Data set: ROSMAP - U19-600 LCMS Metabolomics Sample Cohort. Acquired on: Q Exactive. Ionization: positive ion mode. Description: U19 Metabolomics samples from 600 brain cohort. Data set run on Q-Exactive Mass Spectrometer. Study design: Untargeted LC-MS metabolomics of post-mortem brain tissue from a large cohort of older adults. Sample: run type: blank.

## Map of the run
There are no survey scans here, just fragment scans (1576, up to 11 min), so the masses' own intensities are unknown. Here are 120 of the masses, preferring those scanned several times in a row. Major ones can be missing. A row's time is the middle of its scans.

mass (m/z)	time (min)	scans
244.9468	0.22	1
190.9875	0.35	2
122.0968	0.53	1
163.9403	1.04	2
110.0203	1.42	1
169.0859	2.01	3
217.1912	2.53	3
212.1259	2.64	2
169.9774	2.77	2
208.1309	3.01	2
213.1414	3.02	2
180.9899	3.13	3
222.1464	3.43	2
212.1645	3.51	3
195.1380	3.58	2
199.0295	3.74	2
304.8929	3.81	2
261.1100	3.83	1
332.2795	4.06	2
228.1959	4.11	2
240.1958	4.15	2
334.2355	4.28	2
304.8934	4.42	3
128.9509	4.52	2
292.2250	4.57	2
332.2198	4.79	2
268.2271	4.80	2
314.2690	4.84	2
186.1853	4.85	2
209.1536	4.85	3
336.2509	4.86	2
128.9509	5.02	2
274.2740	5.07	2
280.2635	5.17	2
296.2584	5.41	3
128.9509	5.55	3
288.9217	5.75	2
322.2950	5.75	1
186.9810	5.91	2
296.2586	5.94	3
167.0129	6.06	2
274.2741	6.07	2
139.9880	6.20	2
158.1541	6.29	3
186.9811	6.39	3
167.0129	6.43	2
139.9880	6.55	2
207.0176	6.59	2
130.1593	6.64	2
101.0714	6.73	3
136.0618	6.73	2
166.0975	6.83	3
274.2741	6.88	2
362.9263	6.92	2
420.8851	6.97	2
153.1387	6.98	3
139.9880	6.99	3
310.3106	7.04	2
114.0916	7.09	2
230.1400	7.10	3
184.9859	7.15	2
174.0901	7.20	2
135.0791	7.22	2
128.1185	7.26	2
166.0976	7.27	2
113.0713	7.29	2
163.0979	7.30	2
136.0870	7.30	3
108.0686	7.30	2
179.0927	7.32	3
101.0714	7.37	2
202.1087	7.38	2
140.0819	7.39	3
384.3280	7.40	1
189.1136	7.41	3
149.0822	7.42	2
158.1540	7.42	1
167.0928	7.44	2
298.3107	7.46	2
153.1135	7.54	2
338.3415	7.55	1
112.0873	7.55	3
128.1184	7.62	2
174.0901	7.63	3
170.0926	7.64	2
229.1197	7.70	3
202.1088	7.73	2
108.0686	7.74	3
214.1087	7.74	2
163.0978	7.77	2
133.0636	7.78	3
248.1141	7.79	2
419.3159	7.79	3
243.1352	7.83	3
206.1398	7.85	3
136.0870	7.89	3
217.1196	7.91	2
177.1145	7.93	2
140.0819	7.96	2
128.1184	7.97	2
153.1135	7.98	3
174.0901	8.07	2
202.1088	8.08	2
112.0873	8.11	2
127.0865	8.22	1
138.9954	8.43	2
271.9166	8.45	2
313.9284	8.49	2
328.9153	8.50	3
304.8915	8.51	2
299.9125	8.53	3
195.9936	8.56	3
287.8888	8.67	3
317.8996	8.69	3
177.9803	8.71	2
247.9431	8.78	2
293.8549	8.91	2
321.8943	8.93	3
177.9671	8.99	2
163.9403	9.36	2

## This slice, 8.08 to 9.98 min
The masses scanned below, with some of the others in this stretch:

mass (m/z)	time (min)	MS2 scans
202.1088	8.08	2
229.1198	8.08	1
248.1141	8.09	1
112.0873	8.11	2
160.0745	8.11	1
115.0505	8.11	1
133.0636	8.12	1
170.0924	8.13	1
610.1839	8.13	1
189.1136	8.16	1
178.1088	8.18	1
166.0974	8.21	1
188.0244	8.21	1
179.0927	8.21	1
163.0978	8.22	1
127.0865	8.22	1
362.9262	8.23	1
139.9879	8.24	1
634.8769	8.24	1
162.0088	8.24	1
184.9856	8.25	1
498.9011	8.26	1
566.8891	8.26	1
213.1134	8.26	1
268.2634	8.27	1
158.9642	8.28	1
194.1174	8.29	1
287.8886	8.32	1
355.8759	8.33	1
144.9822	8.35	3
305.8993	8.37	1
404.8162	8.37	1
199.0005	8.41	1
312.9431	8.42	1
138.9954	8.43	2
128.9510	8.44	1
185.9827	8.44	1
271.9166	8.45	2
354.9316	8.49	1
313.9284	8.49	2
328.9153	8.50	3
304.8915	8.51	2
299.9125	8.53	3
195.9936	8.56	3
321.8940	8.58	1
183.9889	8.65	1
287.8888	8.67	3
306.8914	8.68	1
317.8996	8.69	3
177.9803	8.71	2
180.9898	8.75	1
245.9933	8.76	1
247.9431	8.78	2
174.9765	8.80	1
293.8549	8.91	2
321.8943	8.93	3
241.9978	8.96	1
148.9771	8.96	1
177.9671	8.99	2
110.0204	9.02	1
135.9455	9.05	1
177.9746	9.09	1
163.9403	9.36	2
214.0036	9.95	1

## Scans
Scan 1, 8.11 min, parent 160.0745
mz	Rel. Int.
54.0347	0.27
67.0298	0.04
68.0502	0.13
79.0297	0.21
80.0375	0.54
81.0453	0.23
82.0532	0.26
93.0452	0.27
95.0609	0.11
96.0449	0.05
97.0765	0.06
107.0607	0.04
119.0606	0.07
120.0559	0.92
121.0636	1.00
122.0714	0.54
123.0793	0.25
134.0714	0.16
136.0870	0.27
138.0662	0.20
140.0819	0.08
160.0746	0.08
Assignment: No confident formula. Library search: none.

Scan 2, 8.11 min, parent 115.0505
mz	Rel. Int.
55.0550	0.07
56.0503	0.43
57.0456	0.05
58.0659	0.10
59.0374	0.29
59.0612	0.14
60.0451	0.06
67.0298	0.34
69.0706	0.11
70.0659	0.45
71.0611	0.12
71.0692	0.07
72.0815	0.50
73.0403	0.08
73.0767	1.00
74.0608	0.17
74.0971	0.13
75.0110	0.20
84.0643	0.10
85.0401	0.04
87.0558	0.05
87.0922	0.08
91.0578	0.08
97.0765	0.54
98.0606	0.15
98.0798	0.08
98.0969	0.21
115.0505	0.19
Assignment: Best ion formula, uncertain: C4H7N2O2+. This spectrum alone may not be enough to confirm it. Much of the strong signal is not assigned to this ion.

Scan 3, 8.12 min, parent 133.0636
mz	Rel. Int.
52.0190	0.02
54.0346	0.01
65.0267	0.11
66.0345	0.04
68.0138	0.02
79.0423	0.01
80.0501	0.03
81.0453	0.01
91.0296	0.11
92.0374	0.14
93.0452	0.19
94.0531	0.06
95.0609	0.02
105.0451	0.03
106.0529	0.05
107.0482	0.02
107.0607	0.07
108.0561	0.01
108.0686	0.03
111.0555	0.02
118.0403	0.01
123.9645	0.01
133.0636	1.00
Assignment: Neutral losses: HCN to 106.0529. No confident formula. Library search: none.

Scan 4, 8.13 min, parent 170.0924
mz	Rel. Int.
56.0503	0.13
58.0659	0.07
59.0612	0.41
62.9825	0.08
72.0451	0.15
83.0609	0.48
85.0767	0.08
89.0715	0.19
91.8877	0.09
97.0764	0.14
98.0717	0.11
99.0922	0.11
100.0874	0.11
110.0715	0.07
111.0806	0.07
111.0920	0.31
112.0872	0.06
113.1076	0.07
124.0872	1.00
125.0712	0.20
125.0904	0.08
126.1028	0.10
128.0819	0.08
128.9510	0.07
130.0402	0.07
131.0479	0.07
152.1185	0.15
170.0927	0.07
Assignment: Likely formula C7H11N3O2 ([M+H]+, ion C7H12N3O2+).
Peak formulas, by exact mass: 56.0503 C3H6N+ | 58.0659 C3H8N+ | 59.0612 C2H7N2+ | 72.0451 C3H6NO+ | 83.0609 C4H7N2+ | 85.0767 C4H9N2+ | 89.0715 C3H9N2O+ | 97.0764 C5H9N2+ | 98.0717 C4H8N3+ | 99.0922 C5H11N2+ | 100.0874 C4H10N3+ | 110.0715 C5H8N3+ | 111.0920 C6H11N2+ | 112.0872 C5H10N3+ | 124.0872 C6H10N3+ | 125.0712 C6H9N2O+ | 126.1028 C6H12N3+ | 128.0819 C5H10N3O+ | 170.0927 C7H12N3O2+ precursor
Structure candidates, most likely first: 1-Methyl-L-histidine, Cn1cnc(CC(N)C(=O)O)c1 as [M+H]+, p=6% | 3-methylhistidine, C[n+]1c[nH]cc1CC(N)C(=O)O as [M+H]+, p=6% | 2-(1H-imidazol-5-ylmethylamino)propanoic acid, CC(NCc1cnc[nH]1)C(=O)O as [M+H]+, p=4% | not listed, p=84%

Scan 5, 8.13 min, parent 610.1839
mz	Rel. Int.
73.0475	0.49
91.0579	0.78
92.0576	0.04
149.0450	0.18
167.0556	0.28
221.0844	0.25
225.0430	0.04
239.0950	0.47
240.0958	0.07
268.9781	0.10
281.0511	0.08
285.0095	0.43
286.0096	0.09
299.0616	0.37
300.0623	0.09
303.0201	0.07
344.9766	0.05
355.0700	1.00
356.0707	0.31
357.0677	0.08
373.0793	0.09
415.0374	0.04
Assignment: Likely siloxane background ion.

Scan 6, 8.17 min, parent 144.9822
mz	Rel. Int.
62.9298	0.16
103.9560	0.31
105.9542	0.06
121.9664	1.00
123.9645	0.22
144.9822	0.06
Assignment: Likely inorganic or metal-containing ion.

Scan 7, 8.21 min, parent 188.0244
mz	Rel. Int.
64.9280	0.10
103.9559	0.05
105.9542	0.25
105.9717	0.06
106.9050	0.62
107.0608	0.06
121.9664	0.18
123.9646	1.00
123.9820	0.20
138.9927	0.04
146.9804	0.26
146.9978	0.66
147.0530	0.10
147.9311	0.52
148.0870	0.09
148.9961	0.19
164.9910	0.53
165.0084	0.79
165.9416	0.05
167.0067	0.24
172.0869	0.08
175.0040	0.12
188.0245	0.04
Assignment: No confident formula. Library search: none.

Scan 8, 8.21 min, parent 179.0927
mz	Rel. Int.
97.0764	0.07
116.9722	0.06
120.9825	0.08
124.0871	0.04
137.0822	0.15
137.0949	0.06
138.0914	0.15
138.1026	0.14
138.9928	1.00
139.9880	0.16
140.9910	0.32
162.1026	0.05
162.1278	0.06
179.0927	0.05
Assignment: The ion is C8H11N4O+. This scan alone may not settle the call. Much of the strong signal is not assigned to this ion.

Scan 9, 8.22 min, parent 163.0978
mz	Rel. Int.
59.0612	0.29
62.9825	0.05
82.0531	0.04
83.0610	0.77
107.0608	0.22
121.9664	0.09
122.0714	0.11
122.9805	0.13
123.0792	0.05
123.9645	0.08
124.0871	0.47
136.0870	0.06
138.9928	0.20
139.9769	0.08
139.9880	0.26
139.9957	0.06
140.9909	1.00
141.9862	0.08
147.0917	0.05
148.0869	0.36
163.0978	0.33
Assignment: Best ion formula, uncertain: C8H11N4+.

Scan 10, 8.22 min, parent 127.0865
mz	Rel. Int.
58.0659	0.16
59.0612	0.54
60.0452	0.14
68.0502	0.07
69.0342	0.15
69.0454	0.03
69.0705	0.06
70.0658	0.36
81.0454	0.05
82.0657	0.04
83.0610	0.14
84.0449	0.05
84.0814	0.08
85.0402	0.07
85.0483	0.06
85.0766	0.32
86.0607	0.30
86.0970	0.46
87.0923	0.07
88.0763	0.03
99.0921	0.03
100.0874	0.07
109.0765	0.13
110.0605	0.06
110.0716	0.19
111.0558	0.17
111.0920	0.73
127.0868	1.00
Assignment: The ion is C6H11N2O+.
Peak formulas, by exact mass: 58.0659 C3H8N+ | 59.0612 C2H7N2+ | 60.0452 C2H6NO+ | 68.0502 C4H6N+ | 69.0342 C4H5O+ | 69.0454 C3H5N2+ | 69.0705 C5H9+ | 70.0658 C4H8N+ | 81.0454 C4H5N2+ | 82.0657 C5H8N+ | 83.0610 C4H7N2+ | 84.0449 C4H6NO+ | 84.0814 C5H10N+ | 85.0402 C3H5N2O+ | 85.0766 C4H9N2+ | 86.0607 C4H8NO+ | 88.0763 C4H10NO+ | 99.0921 C5H11N2+ | 109.0765 C6H9N2+ | 110.0605 C6H8NO+ | 111.0558 C5H7N2O+ | 127.0868 C6H11N2O+ precursor

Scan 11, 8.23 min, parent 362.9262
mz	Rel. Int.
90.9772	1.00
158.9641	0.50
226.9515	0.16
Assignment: Likely salt cluster ion.

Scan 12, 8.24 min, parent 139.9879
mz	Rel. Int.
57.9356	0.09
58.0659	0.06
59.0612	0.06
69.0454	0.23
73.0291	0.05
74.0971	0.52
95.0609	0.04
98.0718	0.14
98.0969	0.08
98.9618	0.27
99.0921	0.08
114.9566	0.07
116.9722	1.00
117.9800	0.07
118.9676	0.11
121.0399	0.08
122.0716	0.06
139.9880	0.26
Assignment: Reads as nickel adduct ion (NiC4H6N2+).

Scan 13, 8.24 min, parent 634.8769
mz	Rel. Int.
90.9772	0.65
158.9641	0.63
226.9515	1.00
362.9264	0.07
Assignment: Likely salt cluster ion.

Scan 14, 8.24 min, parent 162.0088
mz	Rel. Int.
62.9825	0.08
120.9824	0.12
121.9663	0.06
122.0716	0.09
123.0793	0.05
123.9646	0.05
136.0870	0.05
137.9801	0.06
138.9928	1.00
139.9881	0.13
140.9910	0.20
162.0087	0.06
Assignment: No confident formula. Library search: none.

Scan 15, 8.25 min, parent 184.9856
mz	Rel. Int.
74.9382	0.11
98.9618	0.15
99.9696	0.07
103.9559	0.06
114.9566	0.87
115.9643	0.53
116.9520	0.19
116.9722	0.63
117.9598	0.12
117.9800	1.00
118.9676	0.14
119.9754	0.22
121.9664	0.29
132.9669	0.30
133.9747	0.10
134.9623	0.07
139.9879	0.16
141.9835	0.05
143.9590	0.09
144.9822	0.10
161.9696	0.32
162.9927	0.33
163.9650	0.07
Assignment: Likely inorganic or metal-containing ion. This scan alone may not settle the call.

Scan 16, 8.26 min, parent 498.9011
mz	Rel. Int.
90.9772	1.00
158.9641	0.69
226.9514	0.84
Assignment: Likely salt cluster ion.

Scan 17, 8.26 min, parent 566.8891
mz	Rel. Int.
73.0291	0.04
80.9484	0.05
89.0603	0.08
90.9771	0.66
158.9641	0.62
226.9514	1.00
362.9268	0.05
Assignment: Likely salt cluster ion.

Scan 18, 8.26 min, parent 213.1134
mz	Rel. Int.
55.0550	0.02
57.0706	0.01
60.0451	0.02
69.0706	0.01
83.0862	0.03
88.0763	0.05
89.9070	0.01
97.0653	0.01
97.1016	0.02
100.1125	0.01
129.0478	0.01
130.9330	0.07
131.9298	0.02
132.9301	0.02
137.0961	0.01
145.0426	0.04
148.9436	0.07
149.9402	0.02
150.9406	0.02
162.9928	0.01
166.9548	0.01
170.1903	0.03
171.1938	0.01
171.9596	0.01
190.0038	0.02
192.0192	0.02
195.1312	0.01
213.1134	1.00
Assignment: Best ion formula, uncertain: C12H13N4+. Another ion of the same compound would help confirm this.

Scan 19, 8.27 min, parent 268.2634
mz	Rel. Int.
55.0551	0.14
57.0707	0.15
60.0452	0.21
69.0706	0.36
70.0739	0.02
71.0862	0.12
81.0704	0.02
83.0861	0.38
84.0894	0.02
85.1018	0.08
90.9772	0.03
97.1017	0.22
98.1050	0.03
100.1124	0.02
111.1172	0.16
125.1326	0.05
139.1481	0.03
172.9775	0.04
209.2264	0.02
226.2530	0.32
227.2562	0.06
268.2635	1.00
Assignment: Best ion formula, uncertain: C17H34NO+.
Peak formulas, by exact mass: 55.0551 C4H7+ | 57.0707 C4H9+ | 60.0452 C2H6NO+ | 69.0706 C5H9+ | 71.0862 C5H11+ | 81.0704 C6H9+ | 83.0861 C6H11+ | 85.1018 C6H13+ | 97.1017 C7H13+ | 100.1124 C6H14N+ | 111.1172 C8H15+ | 125.1326 C9H17+ | 139.1481 C10H19+ | 209.2264 C15H29+ | 226.2530 C15H32N+ | 268.2635 C17H34NO+ precursor

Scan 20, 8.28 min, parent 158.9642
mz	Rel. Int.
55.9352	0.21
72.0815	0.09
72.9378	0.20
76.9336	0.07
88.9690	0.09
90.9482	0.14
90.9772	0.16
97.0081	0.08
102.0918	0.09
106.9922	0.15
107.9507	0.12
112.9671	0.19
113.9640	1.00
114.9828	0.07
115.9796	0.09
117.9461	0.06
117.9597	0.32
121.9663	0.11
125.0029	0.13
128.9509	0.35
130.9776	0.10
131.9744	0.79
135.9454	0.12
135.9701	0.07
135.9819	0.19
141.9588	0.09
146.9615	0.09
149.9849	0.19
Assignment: Likely salt cluster ion.

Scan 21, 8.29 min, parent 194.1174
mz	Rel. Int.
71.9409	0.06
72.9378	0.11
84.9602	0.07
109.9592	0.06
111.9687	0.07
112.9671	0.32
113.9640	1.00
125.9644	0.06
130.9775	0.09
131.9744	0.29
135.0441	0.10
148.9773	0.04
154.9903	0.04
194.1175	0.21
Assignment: Best ion formula, uncertain: C11H16NO2+. This scan alone may not settle the call. Much of the strong signal is not assigned to this ion.

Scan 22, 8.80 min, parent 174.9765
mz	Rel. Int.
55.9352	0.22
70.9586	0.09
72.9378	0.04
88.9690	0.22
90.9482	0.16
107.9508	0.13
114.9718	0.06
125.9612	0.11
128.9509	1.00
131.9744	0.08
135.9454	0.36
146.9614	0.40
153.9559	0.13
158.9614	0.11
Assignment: Likely inorganic or metal-containing ion.

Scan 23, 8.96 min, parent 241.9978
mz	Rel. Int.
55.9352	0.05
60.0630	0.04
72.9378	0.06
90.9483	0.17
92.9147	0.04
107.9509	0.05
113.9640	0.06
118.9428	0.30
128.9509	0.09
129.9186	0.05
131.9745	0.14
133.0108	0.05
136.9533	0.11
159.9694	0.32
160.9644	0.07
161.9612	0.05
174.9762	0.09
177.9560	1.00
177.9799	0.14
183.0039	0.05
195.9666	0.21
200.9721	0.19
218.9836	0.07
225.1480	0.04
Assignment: Likely inorganic or metal-containing ion.

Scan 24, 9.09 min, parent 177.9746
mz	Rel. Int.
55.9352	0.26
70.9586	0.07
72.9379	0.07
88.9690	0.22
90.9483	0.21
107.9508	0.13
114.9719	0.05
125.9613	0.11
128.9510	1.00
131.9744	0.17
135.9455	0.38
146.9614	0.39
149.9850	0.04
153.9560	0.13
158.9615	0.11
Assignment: Likely inorganic or metal-containing ion.

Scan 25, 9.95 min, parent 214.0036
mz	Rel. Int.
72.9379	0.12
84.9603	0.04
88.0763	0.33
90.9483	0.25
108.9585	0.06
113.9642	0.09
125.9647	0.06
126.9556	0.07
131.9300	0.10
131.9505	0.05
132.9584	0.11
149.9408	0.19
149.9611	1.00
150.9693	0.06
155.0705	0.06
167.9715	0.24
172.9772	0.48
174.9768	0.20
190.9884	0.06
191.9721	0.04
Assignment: Likely inorganic or metal-containing ion.

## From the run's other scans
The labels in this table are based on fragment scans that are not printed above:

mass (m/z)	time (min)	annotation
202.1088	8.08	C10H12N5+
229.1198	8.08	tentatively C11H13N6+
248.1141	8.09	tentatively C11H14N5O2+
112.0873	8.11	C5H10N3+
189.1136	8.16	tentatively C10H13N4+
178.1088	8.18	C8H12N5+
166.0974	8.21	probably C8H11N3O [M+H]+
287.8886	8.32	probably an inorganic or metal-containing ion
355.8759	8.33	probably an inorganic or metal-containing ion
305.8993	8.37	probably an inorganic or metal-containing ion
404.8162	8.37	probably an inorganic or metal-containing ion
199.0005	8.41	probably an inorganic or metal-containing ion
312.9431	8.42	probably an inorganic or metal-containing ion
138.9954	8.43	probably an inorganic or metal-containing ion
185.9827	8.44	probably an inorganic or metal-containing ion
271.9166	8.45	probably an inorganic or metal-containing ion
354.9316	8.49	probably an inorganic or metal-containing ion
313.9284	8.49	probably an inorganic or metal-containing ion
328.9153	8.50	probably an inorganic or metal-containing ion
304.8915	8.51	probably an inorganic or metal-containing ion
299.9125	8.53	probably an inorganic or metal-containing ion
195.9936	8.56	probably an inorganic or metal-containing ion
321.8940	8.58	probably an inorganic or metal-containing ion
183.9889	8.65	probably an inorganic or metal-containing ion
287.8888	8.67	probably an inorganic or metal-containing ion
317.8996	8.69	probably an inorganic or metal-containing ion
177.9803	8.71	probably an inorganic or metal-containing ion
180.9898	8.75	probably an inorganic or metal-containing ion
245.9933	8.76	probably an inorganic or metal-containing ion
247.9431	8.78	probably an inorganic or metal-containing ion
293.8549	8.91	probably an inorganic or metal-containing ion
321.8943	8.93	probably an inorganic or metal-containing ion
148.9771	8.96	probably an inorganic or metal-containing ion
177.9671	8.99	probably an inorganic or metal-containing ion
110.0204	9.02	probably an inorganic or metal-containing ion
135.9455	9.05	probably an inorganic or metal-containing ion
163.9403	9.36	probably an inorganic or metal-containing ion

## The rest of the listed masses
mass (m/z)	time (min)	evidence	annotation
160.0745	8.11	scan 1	unassigned
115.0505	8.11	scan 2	tentatively C4H7N2O2+ (the spectrum may be mixed)
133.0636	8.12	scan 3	unassigned
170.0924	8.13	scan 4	probably C7H11N3O2 [M+H]+
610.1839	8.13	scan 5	probably a siloxane background ion
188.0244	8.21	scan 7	unassigned
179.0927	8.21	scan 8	probably C8H11N4O+ (the spectrum may be mixed)
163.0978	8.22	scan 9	tentatively C8H11N4+
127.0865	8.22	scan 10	C6H11N2O+
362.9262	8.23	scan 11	probably a salt cluster ion
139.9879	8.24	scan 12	probably a nickel adduct ion
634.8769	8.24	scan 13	probably a salt cluster ion
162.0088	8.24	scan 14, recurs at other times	unassigned (perhaps background, or a peak's tail)
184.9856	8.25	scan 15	probably an inorganic or metal-containing ion
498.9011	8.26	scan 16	probably a salt cluster ion
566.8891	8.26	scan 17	probably a salt cluster ion
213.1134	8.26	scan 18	tentatively C12H13N4+
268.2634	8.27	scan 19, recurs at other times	tentatively C17H34NO+ (perhaps background, or a peak's tail)
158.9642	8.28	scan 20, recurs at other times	probably a salt cluster ion (perhaps background, or a peak's tail)
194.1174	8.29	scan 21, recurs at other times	tentatively C11H16NO2+ (the spectrum may be mixed) (perhaps background, or a peak's tail)
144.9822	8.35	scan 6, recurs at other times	probably an inorganic or metal-containing ion (perhaps background, or a peak's tail)
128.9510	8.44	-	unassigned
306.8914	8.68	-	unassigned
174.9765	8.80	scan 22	probably an inorganic or metal-containing ion
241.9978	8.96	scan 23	probably an inorganic or metal-containing ion
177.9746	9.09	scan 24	probably an inorganic or metal-containing ion
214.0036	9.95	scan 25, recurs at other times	probably an inorganic or metal-containing ion (perhaps background, or a peak's tail)